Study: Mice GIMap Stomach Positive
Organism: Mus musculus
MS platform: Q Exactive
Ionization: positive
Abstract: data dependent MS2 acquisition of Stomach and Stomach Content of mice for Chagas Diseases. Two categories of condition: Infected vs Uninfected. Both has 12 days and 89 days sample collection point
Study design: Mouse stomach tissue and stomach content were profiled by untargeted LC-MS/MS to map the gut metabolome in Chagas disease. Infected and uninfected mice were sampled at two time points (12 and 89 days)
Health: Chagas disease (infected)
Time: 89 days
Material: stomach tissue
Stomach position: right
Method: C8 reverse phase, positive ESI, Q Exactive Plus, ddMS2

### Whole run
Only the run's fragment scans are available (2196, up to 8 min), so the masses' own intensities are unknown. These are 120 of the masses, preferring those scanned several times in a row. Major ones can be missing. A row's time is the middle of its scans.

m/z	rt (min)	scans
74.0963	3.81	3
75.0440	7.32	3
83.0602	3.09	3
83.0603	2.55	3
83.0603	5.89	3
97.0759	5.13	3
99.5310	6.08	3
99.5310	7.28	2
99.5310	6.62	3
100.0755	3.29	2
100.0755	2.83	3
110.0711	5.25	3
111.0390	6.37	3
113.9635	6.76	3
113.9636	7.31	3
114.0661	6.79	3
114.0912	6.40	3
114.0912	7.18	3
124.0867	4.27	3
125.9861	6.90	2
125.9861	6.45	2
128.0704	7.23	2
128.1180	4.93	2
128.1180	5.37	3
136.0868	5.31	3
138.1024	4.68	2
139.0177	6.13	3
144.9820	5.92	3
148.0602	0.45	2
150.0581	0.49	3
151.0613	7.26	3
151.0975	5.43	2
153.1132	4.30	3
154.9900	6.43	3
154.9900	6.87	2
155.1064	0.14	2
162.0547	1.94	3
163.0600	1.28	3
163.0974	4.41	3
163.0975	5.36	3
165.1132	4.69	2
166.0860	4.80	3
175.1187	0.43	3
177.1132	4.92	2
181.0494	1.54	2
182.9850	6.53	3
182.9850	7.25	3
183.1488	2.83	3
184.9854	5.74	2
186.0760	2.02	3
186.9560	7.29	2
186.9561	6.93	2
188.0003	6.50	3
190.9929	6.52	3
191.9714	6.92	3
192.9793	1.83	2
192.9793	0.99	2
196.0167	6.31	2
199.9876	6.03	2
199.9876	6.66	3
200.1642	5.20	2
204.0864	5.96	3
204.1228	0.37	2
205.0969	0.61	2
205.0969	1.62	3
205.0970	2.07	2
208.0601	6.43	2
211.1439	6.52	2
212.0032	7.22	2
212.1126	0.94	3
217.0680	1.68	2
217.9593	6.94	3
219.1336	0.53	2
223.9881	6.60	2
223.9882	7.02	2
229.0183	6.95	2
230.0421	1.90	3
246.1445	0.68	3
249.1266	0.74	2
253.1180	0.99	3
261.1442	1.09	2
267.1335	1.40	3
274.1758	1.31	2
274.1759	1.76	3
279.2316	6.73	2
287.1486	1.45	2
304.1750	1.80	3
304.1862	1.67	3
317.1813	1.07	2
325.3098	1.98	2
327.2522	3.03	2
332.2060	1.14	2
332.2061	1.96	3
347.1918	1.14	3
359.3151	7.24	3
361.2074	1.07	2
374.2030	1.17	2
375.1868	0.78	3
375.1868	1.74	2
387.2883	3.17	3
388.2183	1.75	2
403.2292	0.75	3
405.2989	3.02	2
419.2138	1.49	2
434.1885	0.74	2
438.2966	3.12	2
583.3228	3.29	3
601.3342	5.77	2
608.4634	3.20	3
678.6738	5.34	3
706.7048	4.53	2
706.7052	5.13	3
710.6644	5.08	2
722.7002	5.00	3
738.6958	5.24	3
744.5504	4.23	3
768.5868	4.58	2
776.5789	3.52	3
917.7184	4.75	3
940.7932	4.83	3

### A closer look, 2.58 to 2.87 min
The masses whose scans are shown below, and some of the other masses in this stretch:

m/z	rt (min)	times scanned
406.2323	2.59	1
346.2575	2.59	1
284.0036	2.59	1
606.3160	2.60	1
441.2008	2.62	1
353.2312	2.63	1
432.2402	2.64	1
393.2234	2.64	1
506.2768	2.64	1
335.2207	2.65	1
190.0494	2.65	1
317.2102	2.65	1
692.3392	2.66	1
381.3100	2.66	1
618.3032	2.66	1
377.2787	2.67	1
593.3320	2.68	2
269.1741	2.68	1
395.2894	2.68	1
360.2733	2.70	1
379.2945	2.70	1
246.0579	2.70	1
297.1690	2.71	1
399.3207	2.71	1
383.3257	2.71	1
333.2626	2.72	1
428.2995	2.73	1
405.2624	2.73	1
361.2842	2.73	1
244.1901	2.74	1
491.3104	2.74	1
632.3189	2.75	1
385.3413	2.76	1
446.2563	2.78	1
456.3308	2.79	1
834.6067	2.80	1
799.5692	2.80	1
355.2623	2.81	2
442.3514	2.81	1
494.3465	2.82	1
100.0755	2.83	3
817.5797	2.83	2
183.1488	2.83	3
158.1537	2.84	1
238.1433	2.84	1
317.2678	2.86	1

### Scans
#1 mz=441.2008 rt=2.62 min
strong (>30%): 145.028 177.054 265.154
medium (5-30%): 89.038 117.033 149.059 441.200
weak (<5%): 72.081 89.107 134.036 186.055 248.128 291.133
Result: Tentative: Diferuloyl putrescine (C24H28N2O6, [M+H]+), COc1cc(C=CC(=O)NCCCCNC(=O)C=Cc2ccc(O)c(OC)c2)ccc1O, or a close isomer. Belongs to Phenols.
Annotated peaks:
  117.033 C8H5O+
  145.028 C9H5O2+
  149.059 C9H9O2+
  177.054 C10H9O3+
  248.128 C14H18NO3+
  265.154 C14H21N2O3+
  291.133 C15H19N2O4+
  441.200 C24H29N2O6+ precursor

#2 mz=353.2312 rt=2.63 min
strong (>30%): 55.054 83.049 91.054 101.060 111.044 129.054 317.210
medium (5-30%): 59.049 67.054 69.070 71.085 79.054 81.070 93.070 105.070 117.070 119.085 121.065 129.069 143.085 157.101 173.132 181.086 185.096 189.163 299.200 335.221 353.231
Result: Composition C20H33O5+; not identified further.
Annotated peaks:
  55.054 C4H7+
  59.049 C3H7O+
  67.054 C5H7+
  69.070 C5H9+
  71.085 C5H11+
  79.054 C6H7+
  81.070 C6H9+
  83.049 C5H7O+
  91.054 C7H7+
  93.070 C7H9+
  101.060 C5H9O2+
  105.070 C8H9+
  111.044 C6H7O2+
  117.070 C9H9+
  119.085 C9H11+
  121.065 C8H9O+
  129.054 C6H9O3+
  129.069 C10H9+
  143.085 C11H11+
  157.101 C12H13+
  173.132 C13H17+
  181.086 C10H13O3+
  185.096 C13H13O+
  189.163 C14H21+
  299.200 C20H27O2+ loss of 3 H2O
  317.210 C20H29O3+ loss of 2 H2O
  335.221 C20H31O4+ loss of H2O
  353.231 C20H33O5+ precursor

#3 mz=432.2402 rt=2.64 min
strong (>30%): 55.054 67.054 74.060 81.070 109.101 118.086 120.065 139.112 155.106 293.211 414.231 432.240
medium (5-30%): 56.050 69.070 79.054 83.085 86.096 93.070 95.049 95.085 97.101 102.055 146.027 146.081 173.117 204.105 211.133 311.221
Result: Level 4: C21H37NO6S | [M+H]+.
Annotated peaks:
  55.054 C4H7+
  56.050 C3H6N+
  67.054 C5H7+
  69.070 C5H9+
  74.060 C3H8NO+
  79.054 C6H7+
  81.070 C6H9+
  83.085 C6H11+
  86.096 C5H12N+
  93.070 C7H9+
  95.049 C6H7O+
  95.085 C7H11+
  97.101 C7H13+
  102.055 C4H8NO2+
  109.101 C8H13+
  118.086 C5H12NO2+
  120.065 C4H10NO3+
  139.112 C9H15O+
  146.027 C5H8NO2S+
  146.081 C6H12NO3+
  155.106 C9H15O2+
  173.117 C9H17O3+
  204.105 C9H18NO2S+
  211.133 C12H19O3+
  293.211 C18H29O3+
  311.221 C18H31O4+
  414.231 C21H36NO5S+ loss of H2O
  432.240 C21H38NO6S+ precursor

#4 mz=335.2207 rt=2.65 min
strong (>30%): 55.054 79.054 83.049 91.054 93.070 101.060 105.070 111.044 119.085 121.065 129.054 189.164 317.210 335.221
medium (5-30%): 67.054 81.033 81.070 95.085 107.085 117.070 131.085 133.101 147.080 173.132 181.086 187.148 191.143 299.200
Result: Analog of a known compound (CCC=CCC(O)C=CC1C(O)CC2OC(=CCCCC(=O)O)CC21); mass difference -15.9949, -O. That gives C20H30O4 ([M+H]+). Treat the relationship as a lead only.
Annotated peaks:
  55.054 C4H7+
  67.054 C5H7+
  79.054 C6H7+
  81.070 C6H9+
  83.049 C5H7O+
  91.054 C7H7+
  93.070 C7H9+
  95.085 C7H11+
  101.060 C5H9O2+
  105.070 C8H9+
  107.085 C8H11+
  111.044 C6H7O2+
  117.070 C9H9+
  119.085 C9H11+
  121.065 C8H9O+
  129.054 C6H9O3+
  131.085 C10H11+
  147.080 C10H11O+
  181.086 C10H13O3+
  187.148 C14H19+
  299.200 C20H27O2+ loss of 2 H2O
  317.210 C20H29O3+ loss of H2O
  335.221 C20H31O4+ precursor

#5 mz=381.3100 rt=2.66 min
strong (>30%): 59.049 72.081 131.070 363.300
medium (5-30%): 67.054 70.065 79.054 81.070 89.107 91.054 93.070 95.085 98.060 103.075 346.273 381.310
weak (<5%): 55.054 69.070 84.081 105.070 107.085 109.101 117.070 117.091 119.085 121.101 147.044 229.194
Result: Best ion formula, uncertain: C22H41N2O3+.
Annotated peaks:
  55.054 C4H7+
  59.049 C3H7O+
  67.054 C5H7+
  70.065 C4H8N+
  72.081 C4H10N+
  79.054 C6H7+
  81.070 C6H9+
  89.107 C4H13N2+
  91.054 C7H7+
  93.070 C7H9+
  95.085 C7H11+
  98.060 C5H8NO+
  103.075 C5H11O2+
  131.070 C6H11O3+
  346.273 C22H36NO2+ loss of H2O + NH3
  363.300 C22H39N2O2+ loss of H2O
  381.310 C22H41N2O3+ precursor

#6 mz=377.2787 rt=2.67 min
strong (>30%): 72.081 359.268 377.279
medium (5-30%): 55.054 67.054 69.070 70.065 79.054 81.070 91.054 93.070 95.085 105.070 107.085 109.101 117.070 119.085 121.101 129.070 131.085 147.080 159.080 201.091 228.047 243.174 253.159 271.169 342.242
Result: Composition C22H37N2O3+; not identified further.
Annotated peaks:
  55.054 C4H7+
  67.054 C5H7+
  69.070 C5H9+
  70.065 C4H8N+
  72.081 C4H10N+
  79.054 C6H7+
  81.070 C6H9+
  91.054 C7H7+
  93.070 C7H9+
  95.085 C7H11+
  105.070 C8H9+
  107.085 C8H11+
  109.101 C8H13+
  117.070 C9H9+
  119.085 C9H11+
  121.101 C9H13+
  129.070 C10H9+
  131.085 C10H11+
  147.080 C10H11O+
  159.080 C11H11O+
  201.091 C13H13O2+
  243.174 C17H23O+
  342.242 C22H32NO2+ loss of H2O + NH3
  359.268 C22H35N2O2+ loss of H2O
  377.279 C22H37N2O3+ precursor

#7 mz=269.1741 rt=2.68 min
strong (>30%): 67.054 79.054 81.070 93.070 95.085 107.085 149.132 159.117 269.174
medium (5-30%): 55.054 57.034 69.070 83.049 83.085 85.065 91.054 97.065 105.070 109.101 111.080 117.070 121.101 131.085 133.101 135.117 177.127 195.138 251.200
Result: Composition C15H25O4+; not identified further.
Annotated peaks:
  55.054 C4H7+
  57.034 C3H5O+
  67.054 C5H7+
  69.070 C5H9+
  79.054 C6H7+
  81.070 C6H9+
  83.049 C5H7O+
  83.085 C6H11+
  85.065 C5H9O+
  91.054 C7H7+
  93.070 C7H9+
  95.085 C7H11+
  97.065 C6H9O+
  105.070 C8H9+
  107.085 C8H11+
  109.101 C8H13+
  111.080 C7H11O+
  117.070 C9H9+
  121.101 C9H13+
  131.085 C10H11+
  133.101 C10H13+
  135.117 C10H15+
  149.132 C11H17+
  159.117 C12H15+
  177.127 C12H17O+ loss of C3H8O3
  195.138 C12H19O2+ loss of C3H6O2
  269.174 C15H25O4+ precursor

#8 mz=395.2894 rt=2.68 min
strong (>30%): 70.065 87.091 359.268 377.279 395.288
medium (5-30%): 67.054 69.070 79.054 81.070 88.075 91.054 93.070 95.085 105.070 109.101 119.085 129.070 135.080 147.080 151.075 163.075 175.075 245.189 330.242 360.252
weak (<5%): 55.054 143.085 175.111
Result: Likely formula C22H38N2O4 ([M+H]+, ion C22H39N2O4+).
Annotated peaks:
  55.054 C4H7+
  67.054 C5H7+
  69.070 C5H9+
  70.065 C4H8N+
  79.054 C6H7+
  81.070 C6H9+
  87.091 C4H11N2+
  88.075 C4H10NO+
  91.054 C7H7+
  93.070 C7H9+
  95.085 C7H11+
  105.070 C8H9+
  109.101 C8H13+
  119.085 C9H11+
  129.070 C10H9+
  135.080 C9H11O+
  143.085 C11H11+
  147.080 C10H11O+
  151.075 C9H11O2+
  163.075 C10H11O2+
  175.075 C11H11O2+
  175.111 C12H15O+
  245.189 C17H25O+
  330.242 C21H32NO2+
  359.268 C22H35N2O2+ loss of 2 H2O
  360.252 C22H34NO3+ loss of H2O + NH3
  377.279 C22H37N2O3+ loss of H2O
  395.288 C22H39N2O4+ precursor

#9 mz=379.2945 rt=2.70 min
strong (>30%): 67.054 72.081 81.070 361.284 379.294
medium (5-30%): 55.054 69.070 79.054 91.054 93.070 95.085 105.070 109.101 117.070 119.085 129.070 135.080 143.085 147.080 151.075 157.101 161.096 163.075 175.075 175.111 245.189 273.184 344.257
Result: Likely formula C22H38N2O3 ([M+H]+, ion C22H39N2O3+).
Annotated peaks:
  55.054 C4H7+
  67.054 C5H7+
  69.070 C5H9+
  72.081 C4H10N+
  79.054 C6H7+
  81.070 C6H9+
  91.054 C7H7+
  93.070 C7H9+
  95.085 C7H11+
  105.070 C8H9+
  109.101 C8H13+
  117.070 C9H9+
  119.085 C9H11+
  129.070 C10H9+
  135.080 C9H11O+
  143.085 C11H11+
  147.080 C10H11O+
  151.075 C9H11O2+
  157.101 C12H13+
  161.096 C11H13O+
  163.075 C10H11O2+
  175.075 C11H11O2+
  175.111 C12H15O+
  245.189 C17H25O+
  344.257 C22H34NO2+ loss of H2O + NH3
  361.284 C22H37N2O2+ loss of H2O
  379.294 C22H39N2O3+ precursor

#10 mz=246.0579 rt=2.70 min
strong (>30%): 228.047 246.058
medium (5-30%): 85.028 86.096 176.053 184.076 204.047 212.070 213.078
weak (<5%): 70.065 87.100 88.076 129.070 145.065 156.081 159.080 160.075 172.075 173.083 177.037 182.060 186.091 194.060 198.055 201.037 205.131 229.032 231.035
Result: Likely formula C13H11NO2S ([M+H]+, ion C13H12NO2S+).
Annotated peaks:
  85.028 C4H5O2+
  145.065 C10H9O+
  159.080 C11H11O+ loss of C2HNOS
  160.075 C10H10NO+ loss of C3H2OS
  172.075 C11H10NO+ loss of C2H2OS
  176.053 C10H10NS+ loss of C3H2O2
  182.060 C12H8NO+ loss of CH4OS
  184.076 C12H10NO+ loss of CH2OS
  201.037 C12H9OS+ loss of CH3NO
  204.047 C11H10NOS+ loss of C2H2O
  212.070 C13H10NO2+ loss of H2S
  228.047 C13H10NOS+ loss of H2O
  246.058 C13H12NO2S+ precursor

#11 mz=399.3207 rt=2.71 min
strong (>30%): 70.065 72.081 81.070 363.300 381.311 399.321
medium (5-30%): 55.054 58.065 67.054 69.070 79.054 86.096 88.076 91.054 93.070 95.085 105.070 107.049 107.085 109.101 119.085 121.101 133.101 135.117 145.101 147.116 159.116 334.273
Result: Likely formula C22H42N2O4 ([M+H]+, ion C22H43N2O4+).
Annotated peaks:
  55.054 C4H7+
  58.065 C3H8N+
  67.054 C5H7+
  69.070 C5H9+
  70.065 C4H8N+
  72.081 C4H10N+
  79.054 C6H7+
  81.070 C6H9+
  86.096 C5H12N+
  88.076 C4H10NO+
  91.054 C7H7+
  93.070 C7H9+
  95.085 C7H11+
  105.070 C8H9+
  107.049 C7H7O+
  107.085 C8H11+
  109.101 C8H13+
  119.085 C9H11+
  121.101 C9H13+
  133.101 C10H13+
  135.117 C10H15+
  145.101 C11H13+
  147.116 C11H15+
  159.116 C12H15+
  334.273 C21H36NO2+
  363.300 C22H39N2O2+ loss of 2 H2O
  381.311 C22H41N2O3+ loss of H2O
  399.321 C22H43N2O4+ precursor

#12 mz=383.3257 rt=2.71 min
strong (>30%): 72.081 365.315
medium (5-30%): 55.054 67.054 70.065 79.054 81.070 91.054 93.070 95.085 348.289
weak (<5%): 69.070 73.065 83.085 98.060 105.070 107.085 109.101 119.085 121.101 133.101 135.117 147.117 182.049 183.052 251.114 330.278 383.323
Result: Likely formula C22H42N2O3 ([M+H]+, ion C22H43N2O3+).
Annotated peaks:
  55.054 C4H7+
  67.054 C5H7+
  69.070 C5H9+
  70.065 C4H8N+
  72.081 C4H10N+
  79.054 C6H7+
  81.070 C6H9+
  91.054 C7H7+
  93.070 C7H9+
  95.085 C7H11+
  98.060 C5H8NO+
  105.070 C8H9+
  107.085 C8H11+
  109.101 C8H13+
  121.101 C9H13+
  348.289 C22H38NO2+ loss of H2O + NH3
  365.315 C22H41N2O2+ loss of H2O
  383.323 C22H43N2O3+ precursor

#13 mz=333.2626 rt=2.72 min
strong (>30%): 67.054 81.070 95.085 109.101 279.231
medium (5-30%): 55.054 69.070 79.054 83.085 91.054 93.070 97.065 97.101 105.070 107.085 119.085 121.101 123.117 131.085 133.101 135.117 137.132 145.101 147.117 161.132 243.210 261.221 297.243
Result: Likely formula C18H36O5 ([M+H]+, ion C18H37O5+). Class: Fatty Acyls.
Ranked candidates for C18H36O5 [M+H]+:
  0.05 CCCCCC(O)C(O)CC(O)CCCCCCCCC(=O)O (in silico)
  0.04 9,10,13-trihydroxystearic acid, CCCCCC(O)CCC(O)C(O)CCCCCCCC(=O)O
  0.03 9,12,13-trihydroxyoctadecanoic acid, CCCCCC(O)C(O)CCC(O)CCCCCCCC(=O)O (in silico)
  0.88 not listed
Annotated peaks:
  55.054 C4H7+
  67.054 C5H7+
  69.070 C5H9+
  79.054 C6H7+
  81.070 C6H9+
  83.085 C6H11+
  91.054 C7H7+
  93.070 C7H9+
  95.085 C7H11+
  97.065 C6H9O+
  97.101 C7H13+
  105.070 C8H9+
  107.085 C8H11+
  109.101 C8H13+
  119.085 C9H11+
  121.101 C9H13+
  123.117 C9H15+
  131.085 C10H11+
  133.101 C10H13+
  135.117 C10H15+
  137.132 C10H17+
  145.101 C11H13+
  147.117 C11H15+
  161.132 C12H17+
  243.210 C18H27+
  261.221 C18H29O+
  279.231 C18H31O2+ loss of 3 H2O
  297.243 C18H33O3+ loss of 2 H2O

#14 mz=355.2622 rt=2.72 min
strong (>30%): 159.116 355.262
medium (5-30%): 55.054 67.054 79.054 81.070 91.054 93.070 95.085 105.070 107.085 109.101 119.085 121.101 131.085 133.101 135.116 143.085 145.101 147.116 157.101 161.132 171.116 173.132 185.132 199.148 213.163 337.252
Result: Composition C24H35O2+; not identified further. May be an in-source fragment.
Annotated peaks:
  55.054 C4H7+
  67.054 C5H7+
  79.054 C6H7+
  81.070 C6H9+
  91.054 C7H7+
  93.070 C7H9+
  95.085 C7H11+
  105.070 C8H9+
  107.085 C8H11+
  109.101 C8H13+
  119.085 C9H11+
  121.101 C9H13+
  131.085 C10H11+
  133.101 C10H13+
  135.116 C10H15+
  143.085 C11H11+
  145.101 C11H13+
  147.116 C11H15+
  157.101 C12H13+
  159.116 C12H15+
  161.132 C12H17+
  171.116 C13H15+
  173.132 C13H17+
  185.132 C14H17+
  199.148 C15H19+
  213.163 C16H21+
  337.252 C24H33O+ loss of H2O
  355.262 C24H35O2+ precursor

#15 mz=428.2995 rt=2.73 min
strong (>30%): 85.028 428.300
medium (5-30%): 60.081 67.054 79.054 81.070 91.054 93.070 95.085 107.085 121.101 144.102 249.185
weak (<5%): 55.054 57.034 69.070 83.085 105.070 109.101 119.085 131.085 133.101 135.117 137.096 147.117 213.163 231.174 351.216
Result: [M+H]+ of CAR 16:2;O2, C23H41NO6 (rule-based lipid annotation).
Annotated peaks:
  60.081 C3H10N+
  67.054 C5H7+
  79.054 C6H7+
  81.070 C6H9+
  83.085 C6H11+
  85.028 C4H5O2+
  91.054 C7H7+
  93.070 C7H9+
  95.085 C7H11+
  107.085 C8H11+
  119.085 C9H11+
  121.101 C9H13+
  133.101 C10H13+
  135.117 C10H15+
  137.096 C9H13O+
  144.102 C7H14NO2+
  249.185 C16H25O2+
  351.216 C20H31O5+
  428.300 C23H42NO6+ precursor

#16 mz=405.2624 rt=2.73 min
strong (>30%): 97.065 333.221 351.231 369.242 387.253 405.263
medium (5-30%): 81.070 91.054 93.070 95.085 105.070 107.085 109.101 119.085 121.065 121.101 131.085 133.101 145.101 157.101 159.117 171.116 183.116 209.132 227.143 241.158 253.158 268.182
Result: Likely formula C24H36O5 ([M+H]+, ion C24H37O5+). Class: Steroids and steroid derivatives.
Ranked candidates for C24H36O5 [M+H]+:
  0.15 12alpha-hydroxy-3,7-diketocholanic acid, CC(CCC(=O)O)C1CCC2C3C(=O)CC4CC(=O)CCC4(C)C3CC(O)C12C
  0.09 3alpha,12alpha-Dihydroxy-6-oxo-5beta-chol-7-en-24-oic Acid, CC(CCC(=O)O)C1CCC2C3=CC(=O)C4CC(O)CCC4(C)C3CC(O)C21C
  0.04 6,7-diketolithocholic acid, CC(CCC(=O)O)C1CCC2C3C(=O)C(=O)C4CC(O)CCC4(C)C3CCC12C
  0.04 3alpha-Hydroxy-1,7-dioxo-5beta-cholan-24-oic Acid, CC(CCC(=O)O)C1CCC2C3C(=O)CC4CC(O)CC(=O)C4(C)C3CCC12C
  0.03 2beta,3beta-Dihydroxy-6-oxo-5alpha-chol-7-en-24-oic acid, CC(CCC(=O)O)C1CCC2C3=CC(=O)C4CC(O)C(O)CC4(C)C3CCC21C
  0.65 not listed
Annotated peaks:
  81.070 C6H9+
  91.054 C7H7+
  93.070 C7H9+
  95.085 C7H11+
  97.065 C6H9O+
  105.070 C8H9+
  107.085 C8H11+
  109.101 C8H13+
  119.085 C9H11+
  121.065 C8H9O+
  121.101 C9H13+
  131.085 C10H11+
  133.101 C10H13+
  145.101 C11H13+
  157.101 C12H13+
  159.117 C12H15+
  171.116 C13H15+
  183.116 C14H15+
  209.132 C16H17+
  227.143 C16H19O+
  241.158 C17H21O+
  268.182 C19H24O+•
  333.221 C24H29O+
  351.231 C24H31O2+ loss of 3 H2O
  369.242 C24H33O3+ loss of 2 H2O
  387.253 C24H35O4+ loss of H2O
  405.263 C24H37O5+ precursor

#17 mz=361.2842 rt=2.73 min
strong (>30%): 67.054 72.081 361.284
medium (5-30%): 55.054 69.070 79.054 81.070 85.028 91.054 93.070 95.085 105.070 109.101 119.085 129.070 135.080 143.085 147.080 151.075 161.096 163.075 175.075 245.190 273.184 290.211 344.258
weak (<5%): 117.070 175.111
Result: Elutes with scan 9, and together they fit one molecule, C22H38N2O3, as [M+H]+ there and [M+H-H2O]+ here. So this ion is probably C22H37N2O2+.
Annotated peaks:
  55.054 C4H7+
  67.054 C5H7+
  69.070 C5H9+
  72.081 C4H10N+
  79.054 C6H7+
  81.070 C6H9+
  85.028 C4H5O2+
  91.054 C7H7+
  93.070 C7H9+
  95.085 C7H11+
  105.070 C8H9+
  109.101 C8H13+
  117.070 C9H9+
  119.085 C9H11+
  129.070 C10H9+
  135.080 C9H11O+
  143.085 C11H11+
  147.080 C10H11O+
  151.075 C9H11O2+
  161.096 C11H13O+
  163.075 C10H11O2+
  175.075 C11H11O2+
  175.111 C12H15O+
  245.190 C17H25O+
  273.184 C18H25O2+ loss of C4H12N2
  290.211 C18H28NO2+ loss of C4H9N
  344.258 C22H34NO2+ loss of NH3
  361.284 C22H37N2O2+ precursor

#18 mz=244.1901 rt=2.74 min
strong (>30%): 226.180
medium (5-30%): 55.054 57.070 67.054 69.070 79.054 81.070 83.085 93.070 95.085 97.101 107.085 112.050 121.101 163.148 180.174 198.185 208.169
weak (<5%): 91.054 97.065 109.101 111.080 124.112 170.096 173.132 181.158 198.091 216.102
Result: Likely formula C13H25NO3 ([M+H]+, ion C13H26NO3+). Class: Fatty Acyls.
Ranked candidates for C13H25NO3 [M+H]+:
  0.21 13-amino-13-oxotridecanoic acid, NC(=O)CCCCCCCCCCCC(=O)O (in silico)
  0.79 not listed
Annotated peaks:
  55.054 C4H7+
  57.070 C4H9+
  67.054 C5H7+
  69.070 C5H9+
  79.054 C6H7+
  81.070 C6H9+
  83.085 C6H11+
  93.070 C7H9+
  95.085 C7H11+
  97.101 C7H13+
  107.085 C8H11+
  121.101 C9H13+
  163.148 C12H19+
  180.174 C12H22N+ loss of CH2O2 + H2O
  198.185 C12H24NO+ loss of CH2O2
  208.169 C13H22NO+ loss of 2 H2O
  226.180 C13H24NO2+ loss of H2O

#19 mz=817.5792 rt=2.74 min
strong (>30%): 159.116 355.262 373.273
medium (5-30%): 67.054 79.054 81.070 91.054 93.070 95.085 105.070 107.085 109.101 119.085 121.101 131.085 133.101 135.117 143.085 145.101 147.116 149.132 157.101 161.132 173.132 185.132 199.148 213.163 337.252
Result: Composition C48H81O10+; not identified further. Class: Steroids and steroid derivatives.
Annotated peaks:
  67.054 C5H7+
  79.054 C6H7+
  81.070 C6H9+
  91.054 C7H7+
  93.070 C7H9+
  95.085 C7H11+
  105.070 C8H9+
  107.085 C8H11+
  109.101 C8H13+
  119.085 C9H11+
  121.101 C9H13+
  131.085 C10H11+
  133.101 C10H13+
  135.117 C10H15+
  143.085 C11H11+
  145.101 C11H13+
  147.116 C11H15+
  149.132 C11H17+
  157.101 C12H13+
  159.116 C12H15+
  161.132 C12H17+
  173.132 C13H17+
  185.132 C14H17+
  199.148 C15H19+
  213.163 C16H21+
  337.252 C24H33O+
  355.262 C24H35O2+
  373.273 C24H37O3+

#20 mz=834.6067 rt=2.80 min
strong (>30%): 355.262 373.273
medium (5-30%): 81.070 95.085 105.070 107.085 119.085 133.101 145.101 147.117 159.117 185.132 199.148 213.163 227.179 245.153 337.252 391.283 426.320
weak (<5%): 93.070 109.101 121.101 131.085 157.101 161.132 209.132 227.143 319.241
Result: [2M+NH4]+ of C24H40O5; best candidate, uncertain: cholic acid, CC(CCC(=O)O)C1CCC2C3C(O)CC4CC(O)CCC4(C)C3CC(O)C12C. Class: Steroids and steroid derivatives. This ion alone may not settle the call.
Annotated peaks:
  81.070 C6H9+
  93.070 C7H9+
  95.085 C7H11+
  105.070 C8H9+
  107.085 C8H11+
  119.085 C9H11+
  121.101 C9H13+
  131.085 C10H11+
  133.101 C10H13+
  145.101 C11H13+
  147.117 C11H15+
  157.101 C12H13+
  159.117 C12H15+
  161.132 C12H17+
  185.132 C14H17+
  199.148 C15H19+
  213.163 C16H21+
  227.179 C17H23+
  245.153 C16H21O2+
  319.241 C24H31+
  337.252 C24H33O+
  355.262 C24H35O2+
  373.273 C24H37O3+
  391.283 C24H39O4+
  426.320 C24H44NO5+

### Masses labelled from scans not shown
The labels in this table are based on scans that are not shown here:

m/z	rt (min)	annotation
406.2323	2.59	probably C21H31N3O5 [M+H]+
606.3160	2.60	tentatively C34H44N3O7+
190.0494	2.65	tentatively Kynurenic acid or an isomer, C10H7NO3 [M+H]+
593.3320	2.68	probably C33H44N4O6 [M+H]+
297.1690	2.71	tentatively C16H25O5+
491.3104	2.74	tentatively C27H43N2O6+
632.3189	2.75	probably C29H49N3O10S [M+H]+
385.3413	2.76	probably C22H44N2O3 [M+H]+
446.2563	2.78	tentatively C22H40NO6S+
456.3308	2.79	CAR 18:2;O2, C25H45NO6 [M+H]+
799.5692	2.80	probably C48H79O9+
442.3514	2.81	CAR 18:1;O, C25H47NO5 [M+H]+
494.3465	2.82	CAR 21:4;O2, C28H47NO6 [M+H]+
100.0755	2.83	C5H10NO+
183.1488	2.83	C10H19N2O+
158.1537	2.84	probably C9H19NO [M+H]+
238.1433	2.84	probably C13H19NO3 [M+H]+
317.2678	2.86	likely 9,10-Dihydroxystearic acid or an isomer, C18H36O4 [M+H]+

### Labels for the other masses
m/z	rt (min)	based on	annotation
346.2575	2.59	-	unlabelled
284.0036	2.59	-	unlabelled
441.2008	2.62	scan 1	tentatively Diferuloyl putrescine or an isomer, C24H28N2O6 [M+H]+
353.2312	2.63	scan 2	C20H33O5+
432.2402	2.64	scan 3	probably C21H37NO6S [M+H]+
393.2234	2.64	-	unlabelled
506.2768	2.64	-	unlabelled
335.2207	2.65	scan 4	probably C20H30O4 [M+H]+
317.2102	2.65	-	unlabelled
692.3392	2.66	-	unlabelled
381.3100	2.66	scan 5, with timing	probably [M+H-H2O]+ of the molecule that gives 399.3207 (C22H42N2O4)
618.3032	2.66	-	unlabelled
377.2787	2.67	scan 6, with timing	probably [M+H-H2O]+ of the molecule that gives 395.2894 (C22H38N2O4)
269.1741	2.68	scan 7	C15H25O4+
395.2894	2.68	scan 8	probably C22H38N2O4 [M+H]+
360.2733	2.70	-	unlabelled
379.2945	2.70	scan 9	probably C22H38N2O3 [M+H]+
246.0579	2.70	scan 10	probably C13H11NO2S [M+H]+
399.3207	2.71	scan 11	probably C22H42N2O4 [M+H]+
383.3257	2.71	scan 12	probably C22H42N2O3 [M+H]+
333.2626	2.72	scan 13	probably C18H36O5 [M+H]+
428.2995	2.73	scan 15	CAR 16:2;O2, C23H41NO6 [M+H]+
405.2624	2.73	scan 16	probably C24H36O5 [M+H]+
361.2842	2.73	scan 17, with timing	probably [M+H-H2O]+ of the molecule that gives 379.2945 (C22H38N2O3)
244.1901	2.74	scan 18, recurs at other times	probably C13H25NO3 [M+H]+ (perhaps background, or a peak's tail)
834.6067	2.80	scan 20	tentatively cholic acid, C24H40O5 [2M+NH4]+
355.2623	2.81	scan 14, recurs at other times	C24H35O2+ (perhaps background, or a peak's tail)
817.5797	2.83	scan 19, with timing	probably [2M+H]+ of the molecule that gives 834.6067 (tentatively cholic acid)

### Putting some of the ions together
- At 2.68 min, 2 masses probably come from one molecule, C22H38N2O4: 395.2894 [M+H]+ and 377.2787 [M+H-H2O]+.
- At 2.70 min, 2 masses probably come from one molecule, C22H38N2O3: 379.2945 [M+H]+ and 361.2842 [M+H-H2O]+.
- At 2.71 min, 2 masses probably come from one molecule, C22H42N2O4: 399.3207 [M+H]+ and 381.3100 [M+H-H2O]+.
- At 2.80 min, 2 masses probably come from one molecule, tentatively cholic acid (C24H40O5): 834.6067 [2M+NH4]+ and 817.5797 [2M+H]+.